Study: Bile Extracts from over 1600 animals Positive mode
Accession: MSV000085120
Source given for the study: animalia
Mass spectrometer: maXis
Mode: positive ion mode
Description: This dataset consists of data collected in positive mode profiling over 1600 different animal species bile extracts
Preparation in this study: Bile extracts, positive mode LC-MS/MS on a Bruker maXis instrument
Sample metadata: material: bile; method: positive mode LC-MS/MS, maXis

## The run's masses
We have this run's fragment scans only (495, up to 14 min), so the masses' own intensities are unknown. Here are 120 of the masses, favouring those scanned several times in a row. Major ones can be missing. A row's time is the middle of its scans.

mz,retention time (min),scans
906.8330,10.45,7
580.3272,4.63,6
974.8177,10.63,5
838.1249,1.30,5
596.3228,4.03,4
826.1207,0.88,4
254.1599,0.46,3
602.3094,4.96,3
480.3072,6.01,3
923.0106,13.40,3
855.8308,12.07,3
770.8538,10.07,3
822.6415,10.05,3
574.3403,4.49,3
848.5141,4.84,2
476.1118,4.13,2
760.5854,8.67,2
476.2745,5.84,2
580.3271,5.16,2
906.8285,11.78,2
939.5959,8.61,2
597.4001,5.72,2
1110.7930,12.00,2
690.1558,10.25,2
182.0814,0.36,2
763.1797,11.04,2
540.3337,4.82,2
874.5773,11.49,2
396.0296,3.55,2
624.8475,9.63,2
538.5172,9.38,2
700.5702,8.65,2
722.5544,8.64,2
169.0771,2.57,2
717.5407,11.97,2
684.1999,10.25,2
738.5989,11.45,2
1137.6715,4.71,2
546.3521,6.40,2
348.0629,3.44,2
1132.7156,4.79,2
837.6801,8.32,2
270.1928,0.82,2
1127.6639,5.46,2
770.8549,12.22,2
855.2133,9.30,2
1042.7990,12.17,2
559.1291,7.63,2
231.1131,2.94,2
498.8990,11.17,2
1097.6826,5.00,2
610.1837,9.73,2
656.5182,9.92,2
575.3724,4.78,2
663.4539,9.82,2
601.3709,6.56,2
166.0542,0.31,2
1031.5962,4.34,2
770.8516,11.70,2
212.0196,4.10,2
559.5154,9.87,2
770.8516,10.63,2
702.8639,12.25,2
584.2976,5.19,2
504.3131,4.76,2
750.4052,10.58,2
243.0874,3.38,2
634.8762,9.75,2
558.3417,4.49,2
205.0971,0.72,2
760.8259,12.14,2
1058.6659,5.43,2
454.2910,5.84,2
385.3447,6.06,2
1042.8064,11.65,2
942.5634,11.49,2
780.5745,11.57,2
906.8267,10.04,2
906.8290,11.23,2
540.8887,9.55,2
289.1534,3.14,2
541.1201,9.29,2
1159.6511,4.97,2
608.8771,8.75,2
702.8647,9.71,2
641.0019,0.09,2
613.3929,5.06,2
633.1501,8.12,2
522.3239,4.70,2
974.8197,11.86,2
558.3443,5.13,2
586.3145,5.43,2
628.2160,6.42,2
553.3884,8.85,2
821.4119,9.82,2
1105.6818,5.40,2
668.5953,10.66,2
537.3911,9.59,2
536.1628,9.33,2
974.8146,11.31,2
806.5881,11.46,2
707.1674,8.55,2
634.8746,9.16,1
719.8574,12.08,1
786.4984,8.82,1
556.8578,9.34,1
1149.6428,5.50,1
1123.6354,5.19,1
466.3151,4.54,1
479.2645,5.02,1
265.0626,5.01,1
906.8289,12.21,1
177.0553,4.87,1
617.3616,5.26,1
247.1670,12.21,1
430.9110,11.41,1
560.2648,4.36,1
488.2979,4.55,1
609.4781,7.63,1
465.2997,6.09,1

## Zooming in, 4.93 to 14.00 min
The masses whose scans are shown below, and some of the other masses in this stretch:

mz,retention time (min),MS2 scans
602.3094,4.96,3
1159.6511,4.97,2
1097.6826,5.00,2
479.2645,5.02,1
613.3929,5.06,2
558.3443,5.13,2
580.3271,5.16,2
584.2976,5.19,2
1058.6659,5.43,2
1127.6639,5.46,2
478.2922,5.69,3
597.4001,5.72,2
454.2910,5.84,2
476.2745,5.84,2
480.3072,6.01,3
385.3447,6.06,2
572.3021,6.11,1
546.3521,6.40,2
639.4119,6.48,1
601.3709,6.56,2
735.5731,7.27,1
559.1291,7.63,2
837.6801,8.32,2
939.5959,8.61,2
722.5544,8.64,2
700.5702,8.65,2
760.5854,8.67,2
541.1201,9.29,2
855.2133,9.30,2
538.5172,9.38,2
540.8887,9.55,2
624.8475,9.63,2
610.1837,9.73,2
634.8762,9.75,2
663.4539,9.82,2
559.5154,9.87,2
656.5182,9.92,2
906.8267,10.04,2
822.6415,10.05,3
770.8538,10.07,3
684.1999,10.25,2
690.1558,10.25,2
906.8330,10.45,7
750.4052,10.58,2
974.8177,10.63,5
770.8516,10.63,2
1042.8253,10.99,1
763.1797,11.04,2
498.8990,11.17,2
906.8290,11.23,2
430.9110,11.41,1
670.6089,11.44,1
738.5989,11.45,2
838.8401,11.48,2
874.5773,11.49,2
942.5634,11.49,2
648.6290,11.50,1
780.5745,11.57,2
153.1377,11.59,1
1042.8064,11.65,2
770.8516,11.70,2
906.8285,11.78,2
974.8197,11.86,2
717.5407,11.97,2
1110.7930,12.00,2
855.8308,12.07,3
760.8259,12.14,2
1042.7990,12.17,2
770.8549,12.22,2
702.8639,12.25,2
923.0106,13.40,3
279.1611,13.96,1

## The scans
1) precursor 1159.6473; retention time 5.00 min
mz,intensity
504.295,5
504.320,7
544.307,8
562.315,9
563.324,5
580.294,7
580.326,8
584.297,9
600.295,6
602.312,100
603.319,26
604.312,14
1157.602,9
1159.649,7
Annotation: Ion formula C60H96NaO20+; adduct and structure open. This ion alone may not settle the call. Much of the strong signal is not assigned to this ion.

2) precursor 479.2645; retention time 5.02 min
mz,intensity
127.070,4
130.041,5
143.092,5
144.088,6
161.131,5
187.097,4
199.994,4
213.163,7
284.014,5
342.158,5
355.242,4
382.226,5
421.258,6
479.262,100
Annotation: Tentative composition C26H40NO5S+. The selected precursor is its M+1 isotope peak.

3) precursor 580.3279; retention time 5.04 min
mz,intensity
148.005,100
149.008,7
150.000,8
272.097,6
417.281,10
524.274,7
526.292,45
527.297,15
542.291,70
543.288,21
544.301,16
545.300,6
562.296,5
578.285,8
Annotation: [M+Na]+ of C29H51NO7S; a weak lead is CC(CCCC(C)C1CCC2C3C(O)CC4CC(O)CCC4(C)C3CC(O)C12C)C(=O)NCCS(=O)(=O)O or something close to it.
Peak formulas, by exact mass: 272.097 C12H18NO4S+
Possible structures for C29H51NO7S [M+Na]+ (probability): CC(CCCC(C)C1CCC2C3C(O)CC4CC(O)CCC4(C)C3CC(O)C12C)C(=O)NCCS(=O)(=O)O: 10%; CC(CCC(O)C(C)C(=O)NCCS(=O)(=O)O)C1CCC2C3C(O)CC4CC(O)CCC4(C)C3CCC12C (in silico): 5%; something else: 85%

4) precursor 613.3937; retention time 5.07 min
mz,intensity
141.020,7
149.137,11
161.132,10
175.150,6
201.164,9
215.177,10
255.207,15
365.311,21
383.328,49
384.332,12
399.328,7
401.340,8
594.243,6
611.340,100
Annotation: Tentative composition C33H57O10+.

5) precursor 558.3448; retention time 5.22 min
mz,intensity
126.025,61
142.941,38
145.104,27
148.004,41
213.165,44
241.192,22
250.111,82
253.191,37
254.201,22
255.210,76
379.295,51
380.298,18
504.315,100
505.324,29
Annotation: Appears at about the same time as scan 3, and the two masses fit one molecule, C29H51NO7S, as [M+Na]+ there and [M+H]+ here. [M+H]+ of C29H51NO7S; a weak lead is CC(CCCC(C)C1CCC2C3C(O)CC4CC(O)CCC4(C)C3CC(O)C12C)C(=O)NCCS(=O)(=O)O or something close to it.
Peak formulas, by exact mass: 145.104 C8H17S+; 213.165 C16H21+; 250.111 C10H20NO4S+; 255.210 C19H27+; 504.315 C29H46NO4S+ (loss of 3 H2O)
Possible structures for C29H51NO7S [M+H]+ (probability): CC(CCCC(C)C1CCC2C3C(O)CC4CC(O)CCC4(C)C3CC(O)C12C)C(=O)NCCS(=O)(=O)O: 27%; CC(CCCC(C)C1C(O)CC2C3C(O)CC4CC(O)CCC4(C)C3CCC21C)C(=O)NCCS(=O)(=O)O (in silico): 6%; CC(CCCC(C)C1CCC2C3C(O)CC4CC(O)CC(O)C4(C)C3CCC12C)C(=O)NCCS(=O)(=O)O: 5%; something else: 62%

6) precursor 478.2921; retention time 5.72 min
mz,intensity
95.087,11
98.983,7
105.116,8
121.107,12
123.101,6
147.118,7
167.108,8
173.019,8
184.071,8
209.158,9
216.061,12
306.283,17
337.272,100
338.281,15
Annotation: Ion formula C23H45NO7P+; adduct and structure open.
Peak formulas, by exact mass: 98.983 H4O4P+; 216.061 C5H15NO6P+; 337.272 C21H37O3+; 338.281 C17H41NO3P+

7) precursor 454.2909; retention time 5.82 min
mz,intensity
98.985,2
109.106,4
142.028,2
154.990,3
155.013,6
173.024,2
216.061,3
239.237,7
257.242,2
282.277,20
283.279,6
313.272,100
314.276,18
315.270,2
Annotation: Lipid: LPE 16:0 (C21H44NO7P, [M+H]+). Branching and the place of the chain on the backbone are not determined.
Peak formulas, by exact mass: 239.237 C16H31O+; 282.277 C18H36NO+; 313.272 C19H37O3+

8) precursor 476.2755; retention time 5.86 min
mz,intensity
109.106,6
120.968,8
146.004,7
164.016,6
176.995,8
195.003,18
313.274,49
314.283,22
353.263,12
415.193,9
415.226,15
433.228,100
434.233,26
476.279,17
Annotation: Appears at about the same time as scan 7, and together they fit one molecule, C21H44NO7P, as [M+H]+ there and [M+Na]+ here. [M+Na]+ of C21H44NO7P. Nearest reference: LPE 16:0; the fit is partial. The spectrum gives chain length, not branching or attachment site.
Peak formulas, by exact mass: 120.968 C2H2O4P+; 195.003 C3H9NaO6P+; 313.274 C19H37O3+; 353.263 C19H38NaO4+; 433.228 C19H39NaO7P+ (loss of C2H5N); 476.279 C21H44NNaO7P+ precursor

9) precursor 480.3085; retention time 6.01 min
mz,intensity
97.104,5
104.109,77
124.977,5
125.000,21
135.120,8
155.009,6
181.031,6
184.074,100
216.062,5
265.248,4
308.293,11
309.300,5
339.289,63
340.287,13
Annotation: Ion formula C23H47NO7P+; adduct and structure open.
Peak formulas, by exact mass: 125.000 C2H6O4P+; 155.009 C3H8O5P+; 184.074 C5H15NO4P+; 216.062 C5H15NO6P+; 308.293 C20H38NO+; 339.289 C21H39O3+

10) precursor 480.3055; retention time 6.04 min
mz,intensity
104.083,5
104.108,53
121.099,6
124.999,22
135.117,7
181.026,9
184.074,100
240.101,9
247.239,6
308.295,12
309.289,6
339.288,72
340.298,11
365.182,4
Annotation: Ion formula C23H47NO7P+; adduct and structure open.
Peak formulas, by exact mass: 104.108 C5H14NO+; 124.999 C2H6O4P+; 135.117 C10H15+; 181.026 C5H10O5P+; 247.239 C18H31+; 308.295 C20H38NO+; 339.288 C21H39O3+

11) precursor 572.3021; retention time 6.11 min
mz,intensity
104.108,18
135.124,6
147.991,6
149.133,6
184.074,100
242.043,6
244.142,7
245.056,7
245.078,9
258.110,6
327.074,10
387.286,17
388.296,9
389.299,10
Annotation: Tentatively the lipid LPS 22:5 (C28H46NO9P, [M+H]+). This scan alone may not settle the call.
Peak formulas, by exact mass: 104.108 C5H14NO+; 149.133 C11H17+; 184.074 C5H15NO4P+; 245.056 C10H14O5P+; 387.286 C25H39O3+; 388.296 C21H43NO3P+

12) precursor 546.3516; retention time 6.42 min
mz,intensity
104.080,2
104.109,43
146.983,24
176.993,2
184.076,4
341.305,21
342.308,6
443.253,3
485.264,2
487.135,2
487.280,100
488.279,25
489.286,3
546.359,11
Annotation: [M+Na]+ of LPC 18:0, C26H54NO7P; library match, given at the level the spectrum supports. Branching and the place of the chain on the backbone are not determined.
Peak formulas, by exact mass: 184.076 C12H10NO+; 341.305 C21H41O3+; 443.253 C21H41NaO6P+; 487.280 C23H45NaO7P+ (loss of C3H9N)

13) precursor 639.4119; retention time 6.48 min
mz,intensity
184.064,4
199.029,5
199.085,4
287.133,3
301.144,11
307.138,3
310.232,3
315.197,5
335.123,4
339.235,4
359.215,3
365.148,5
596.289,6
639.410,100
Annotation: [M+Na]+ of C33H60O10: Nonoxynol-9, CCCCCCCCCc1ccc(OCCOCCOCCOCCOCCOCCOCCOCCOCCO)cc1, or an isomer much like it. This ion alone may not settle the call.
Peak formulas, by exact mass: 287.133 C10H23O9+; 301.144 C18H21O4+; 315.197 C20H27O3+; 339.235 C16H35O7+; 359.215 C20H32NaO4+; 639.410 C33H60NaO10+ precursor

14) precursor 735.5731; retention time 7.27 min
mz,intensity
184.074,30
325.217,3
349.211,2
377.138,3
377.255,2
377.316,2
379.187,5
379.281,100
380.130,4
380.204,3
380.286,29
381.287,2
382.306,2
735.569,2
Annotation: Ion formula C42H80NaO8+; adduct and structure open.

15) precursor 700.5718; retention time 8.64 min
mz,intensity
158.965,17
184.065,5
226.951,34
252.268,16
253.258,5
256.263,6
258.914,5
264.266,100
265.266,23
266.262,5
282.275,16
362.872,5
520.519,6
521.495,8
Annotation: Fragments are those of a hexosylceramide. Mass fits HexCer 18:1;O2/16:0, C40H77NO8, as [M+H]+.
Peak formulas, by exact mass: 252.268 C17H34N+; 256.263 C16H34NO+; 264.266 C18H34N+

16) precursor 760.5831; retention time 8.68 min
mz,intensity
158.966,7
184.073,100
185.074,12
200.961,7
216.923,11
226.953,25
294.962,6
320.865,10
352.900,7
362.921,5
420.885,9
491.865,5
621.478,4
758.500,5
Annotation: Fragments are those of a phosphatidylcholine. Mass fits PC 34:1, C42H82NO8P, as [M+H]+. Only the total of carbons and double bonds is known.
Peak formulas, by exact mass: 184.073 C5H15NO4P+

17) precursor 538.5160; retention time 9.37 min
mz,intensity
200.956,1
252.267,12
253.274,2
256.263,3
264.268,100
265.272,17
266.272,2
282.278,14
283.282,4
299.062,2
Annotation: Level 3: Cer 18:1;O2/16:0 | C34H67NO3 | [M+H]+.
Peak formulas, by exact mass: 252.267 C17H34N+; 264.268 C18H34N+; 282.278 C18H36NO+

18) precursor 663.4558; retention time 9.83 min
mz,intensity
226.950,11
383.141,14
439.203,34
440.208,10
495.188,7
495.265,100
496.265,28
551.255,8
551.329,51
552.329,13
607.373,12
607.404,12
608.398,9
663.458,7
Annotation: [M+H]+ of C42H63O4P. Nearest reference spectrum Tris(2,4-di-tert-butylphenyl)phosphate, CC(C)(C)c1ccc(OP(=O)(Oc2ccc(C(C)(C)C)cc2C(C)(C)C)Oc2ccc(C(C)(C)C)cc2C(C)(C)C)c(C(C)(C)C)c1; the fit is partial, so an isomer is as likely.
Peak formulas, by exact mass: 383.141 C22H24O4P+; 439.203 C26H32O4P+; 495.265 C30H40O4P+; 551.329 C34H48O4P+; 663.458 C42H64O4P+ precursor

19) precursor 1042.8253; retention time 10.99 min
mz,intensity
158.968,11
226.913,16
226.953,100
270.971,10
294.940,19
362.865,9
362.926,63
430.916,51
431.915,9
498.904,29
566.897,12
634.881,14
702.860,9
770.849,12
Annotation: Probably not a sample metabolite as such: salt cluster ion, C15H11O26F6Na14+.

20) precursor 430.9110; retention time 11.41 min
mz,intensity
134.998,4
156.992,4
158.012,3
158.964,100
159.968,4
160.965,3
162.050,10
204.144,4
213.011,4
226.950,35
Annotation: Reads as salt cluster ion.

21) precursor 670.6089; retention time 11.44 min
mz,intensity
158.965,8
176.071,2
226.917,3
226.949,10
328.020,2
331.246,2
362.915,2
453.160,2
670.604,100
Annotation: Reads as inorganic or metal-containing ion. This scan alone may not settle the call.

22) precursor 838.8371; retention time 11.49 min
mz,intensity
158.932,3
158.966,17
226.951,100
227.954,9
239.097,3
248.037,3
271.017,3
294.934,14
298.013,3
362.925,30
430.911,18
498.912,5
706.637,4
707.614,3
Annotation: Reads as salt cluster ion.

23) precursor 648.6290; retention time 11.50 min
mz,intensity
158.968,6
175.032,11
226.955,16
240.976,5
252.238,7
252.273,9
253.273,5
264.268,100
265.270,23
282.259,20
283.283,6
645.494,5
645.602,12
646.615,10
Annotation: Tentatively the lipid Cer 42:2;O2 (C42H81NO3, [M+H]+). This scan alone may not settle the call.
Peak formulas, by exact mass: 264.268 C18H34N+

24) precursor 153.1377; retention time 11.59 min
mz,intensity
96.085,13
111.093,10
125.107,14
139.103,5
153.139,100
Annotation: Ion formula C9H17N2+; adduct and structure open.

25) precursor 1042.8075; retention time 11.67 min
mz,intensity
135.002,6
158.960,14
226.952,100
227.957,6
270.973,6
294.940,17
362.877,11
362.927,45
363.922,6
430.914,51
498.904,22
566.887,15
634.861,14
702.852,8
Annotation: Reads as salt cluster ion.

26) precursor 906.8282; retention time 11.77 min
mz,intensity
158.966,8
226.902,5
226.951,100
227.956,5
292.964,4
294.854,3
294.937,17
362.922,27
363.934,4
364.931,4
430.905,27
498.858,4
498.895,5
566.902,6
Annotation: Reads as salt cluster ion.

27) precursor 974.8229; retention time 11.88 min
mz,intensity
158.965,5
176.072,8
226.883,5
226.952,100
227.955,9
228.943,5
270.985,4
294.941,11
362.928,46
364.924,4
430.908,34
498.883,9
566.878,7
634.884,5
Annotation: Tentative composition C63H108NO6+. This scan alone may not settle the call. Much of the strong signal is not assigned to this ion.

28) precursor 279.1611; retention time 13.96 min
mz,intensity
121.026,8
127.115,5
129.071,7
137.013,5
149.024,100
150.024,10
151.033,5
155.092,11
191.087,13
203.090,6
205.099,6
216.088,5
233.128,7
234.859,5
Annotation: C16H23O4+; most likely C16H22O4 as [M+H]+. No structure assigned. This scan alone may not settle the call.
Peak formulas, by exact mass: 129.071 C10H9+; 149.024 C8H5O3+; 191.087 C15H11+
Possible structures for C16H22O4 [M+H]+ (probability): Diisobutyl phthalate, CC(C)COC(=O)c1ccccc1C(=O)OCC(C)C: 7%; Dibutyl phthalate, CCCCOC(=O)c1ccccc1C(=O)OCCCC: 6%; Octyl hydrogen phthalate, CCCCCCCCOC(=O)c1ccccc1C(=O)O: 4%; something else: 83%

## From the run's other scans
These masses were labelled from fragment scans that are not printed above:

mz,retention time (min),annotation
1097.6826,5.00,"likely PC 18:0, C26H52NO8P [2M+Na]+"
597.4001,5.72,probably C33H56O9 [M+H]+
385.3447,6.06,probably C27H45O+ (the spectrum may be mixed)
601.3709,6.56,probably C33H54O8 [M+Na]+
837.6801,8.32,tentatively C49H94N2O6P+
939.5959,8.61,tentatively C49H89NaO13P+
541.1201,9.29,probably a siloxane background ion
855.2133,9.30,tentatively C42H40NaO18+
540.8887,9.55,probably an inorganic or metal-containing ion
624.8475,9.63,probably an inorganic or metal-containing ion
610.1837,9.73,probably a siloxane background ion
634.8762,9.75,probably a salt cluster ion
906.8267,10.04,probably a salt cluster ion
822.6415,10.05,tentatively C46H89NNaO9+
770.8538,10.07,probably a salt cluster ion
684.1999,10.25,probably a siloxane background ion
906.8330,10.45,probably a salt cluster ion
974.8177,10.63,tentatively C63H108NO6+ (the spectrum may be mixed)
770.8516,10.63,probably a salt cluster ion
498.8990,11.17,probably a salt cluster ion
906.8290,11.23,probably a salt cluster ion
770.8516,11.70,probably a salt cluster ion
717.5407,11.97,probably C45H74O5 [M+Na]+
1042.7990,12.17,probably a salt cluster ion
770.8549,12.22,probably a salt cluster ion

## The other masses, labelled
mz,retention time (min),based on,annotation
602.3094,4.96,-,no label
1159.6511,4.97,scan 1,probably C60H96NaO20+ (the spectrum may be mixed)
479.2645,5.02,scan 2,perhaps an isotope peak of C26H40NO5S+
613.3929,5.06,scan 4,tentatively C33H57O10+
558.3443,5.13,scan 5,"tentatively CC(CCCC(C)C1CCC2C3C(O)CC4CC(O)CCC4(C)C3CC(O)C12C)C(=O)NCCS(=O)(=O)O or an isomer, C29H51NO7S [M+H]+"
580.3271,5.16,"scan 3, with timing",probably [M+Na]+ of the molecule that gives 558.3443 (C29H51NO7S)
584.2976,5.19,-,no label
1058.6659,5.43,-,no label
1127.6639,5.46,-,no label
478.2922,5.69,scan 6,C23H45NO7P+
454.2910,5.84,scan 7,"LPE 16:0, C21H44NO7P [M+H]+"
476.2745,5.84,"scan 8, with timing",probably [M+Na]+ of the molecule that gives 454.2910 (LPE 16:0)
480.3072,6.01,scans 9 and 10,C23H47NO7P+
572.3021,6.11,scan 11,"tentatively LPS 22:5, C28H46NO9P [M+H]+"
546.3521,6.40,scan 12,"putatively LPC 18:0, C26H54NO7P [M+Na]+"
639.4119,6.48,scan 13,"likely Nonoxynol-9 or an isomer, C33H60O10 [M+Na]+, usually a lab contaminant"
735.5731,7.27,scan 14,C42H80NaO8+
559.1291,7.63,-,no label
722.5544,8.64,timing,probably [M+Na]+ of the molecule that gives 700.5702 (HexCer 18:1;O2/16:0)
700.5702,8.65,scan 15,"HexCer 18:1;O2/16:0, C40H77NO8 [M+H]+"
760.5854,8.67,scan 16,"PC 34:1, C42H82NO8P [M+H]+"
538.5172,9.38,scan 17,"Cer 18:1;O2/16:0, C34H67NO3 [M+H]+"
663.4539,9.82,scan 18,"tentatively Tris(2,4-di-tert-butylphenyl)phosphate or an isomer, C42H63O4P [M+H]+, usually a lab contaminant"
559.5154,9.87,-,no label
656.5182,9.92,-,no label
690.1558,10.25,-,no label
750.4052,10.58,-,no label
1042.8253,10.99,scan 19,probably a salt cluster ion
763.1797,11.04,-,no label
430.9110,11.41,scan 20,probably a salt cluster ion
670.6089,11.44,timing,probably [M+Na]+ of the molecule that gives 648.6290 (tentatively Cer 42:2;O2)
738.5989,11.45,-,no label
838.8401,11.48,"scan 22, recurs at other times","probably a salt cluster ion (perhaps background, or a peak's tail)"
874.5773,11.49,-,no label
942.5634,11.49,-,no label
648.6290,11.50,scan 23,"tentatively Cer 42:2;O2, C42H81NO3 [M+H]+"
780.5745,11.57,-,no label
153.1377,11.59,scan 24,probably C9H17N2+
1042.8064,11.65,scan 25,probably a salt cluster ion
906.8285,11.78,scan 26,probably a salt cluster ion
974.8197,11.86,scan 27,tentatively C63H108NO6+ (the spectrum may be mixed)
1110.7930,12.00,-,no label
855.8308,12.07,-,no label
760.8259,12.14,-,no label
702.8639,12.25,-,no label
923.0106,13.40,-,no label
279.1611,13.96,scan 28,probably C16H22O4 [M+H]+

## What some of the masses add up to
- At 5.13 min, 2 masses probably come from one molecule, tentatively CC(CCCC(C)C1CCC2C3C(O)CC4CC(O)CCC4(C)C3CC(O)C12C)C(=O)NCCS(=O)(=O)O or an isomer (C29H51NO7S): 558.3443 [M+H]+ and 580.3271 [M+Na]+.
- At 5.84 min, 2 masses probably come from one molecule, LPE 16:0 (C21H44NO7P): 454.2910 [M+H]+ and 476.2745 [M+Na]+.
- At 8.65 min, 2 masses probably come from one molecule, HexCer 18:1;O2/16:0 (C40H77NO8): 700.5702 [M+H]+ and 722.5544 [M+Na]+.
- At 11.50 min, 2 masses probably come from one molecule, tentatively Cer 42:2;O2 (C42H81NO3): 648.6290 [M+H]+ and 670.6089 [M+Na]+.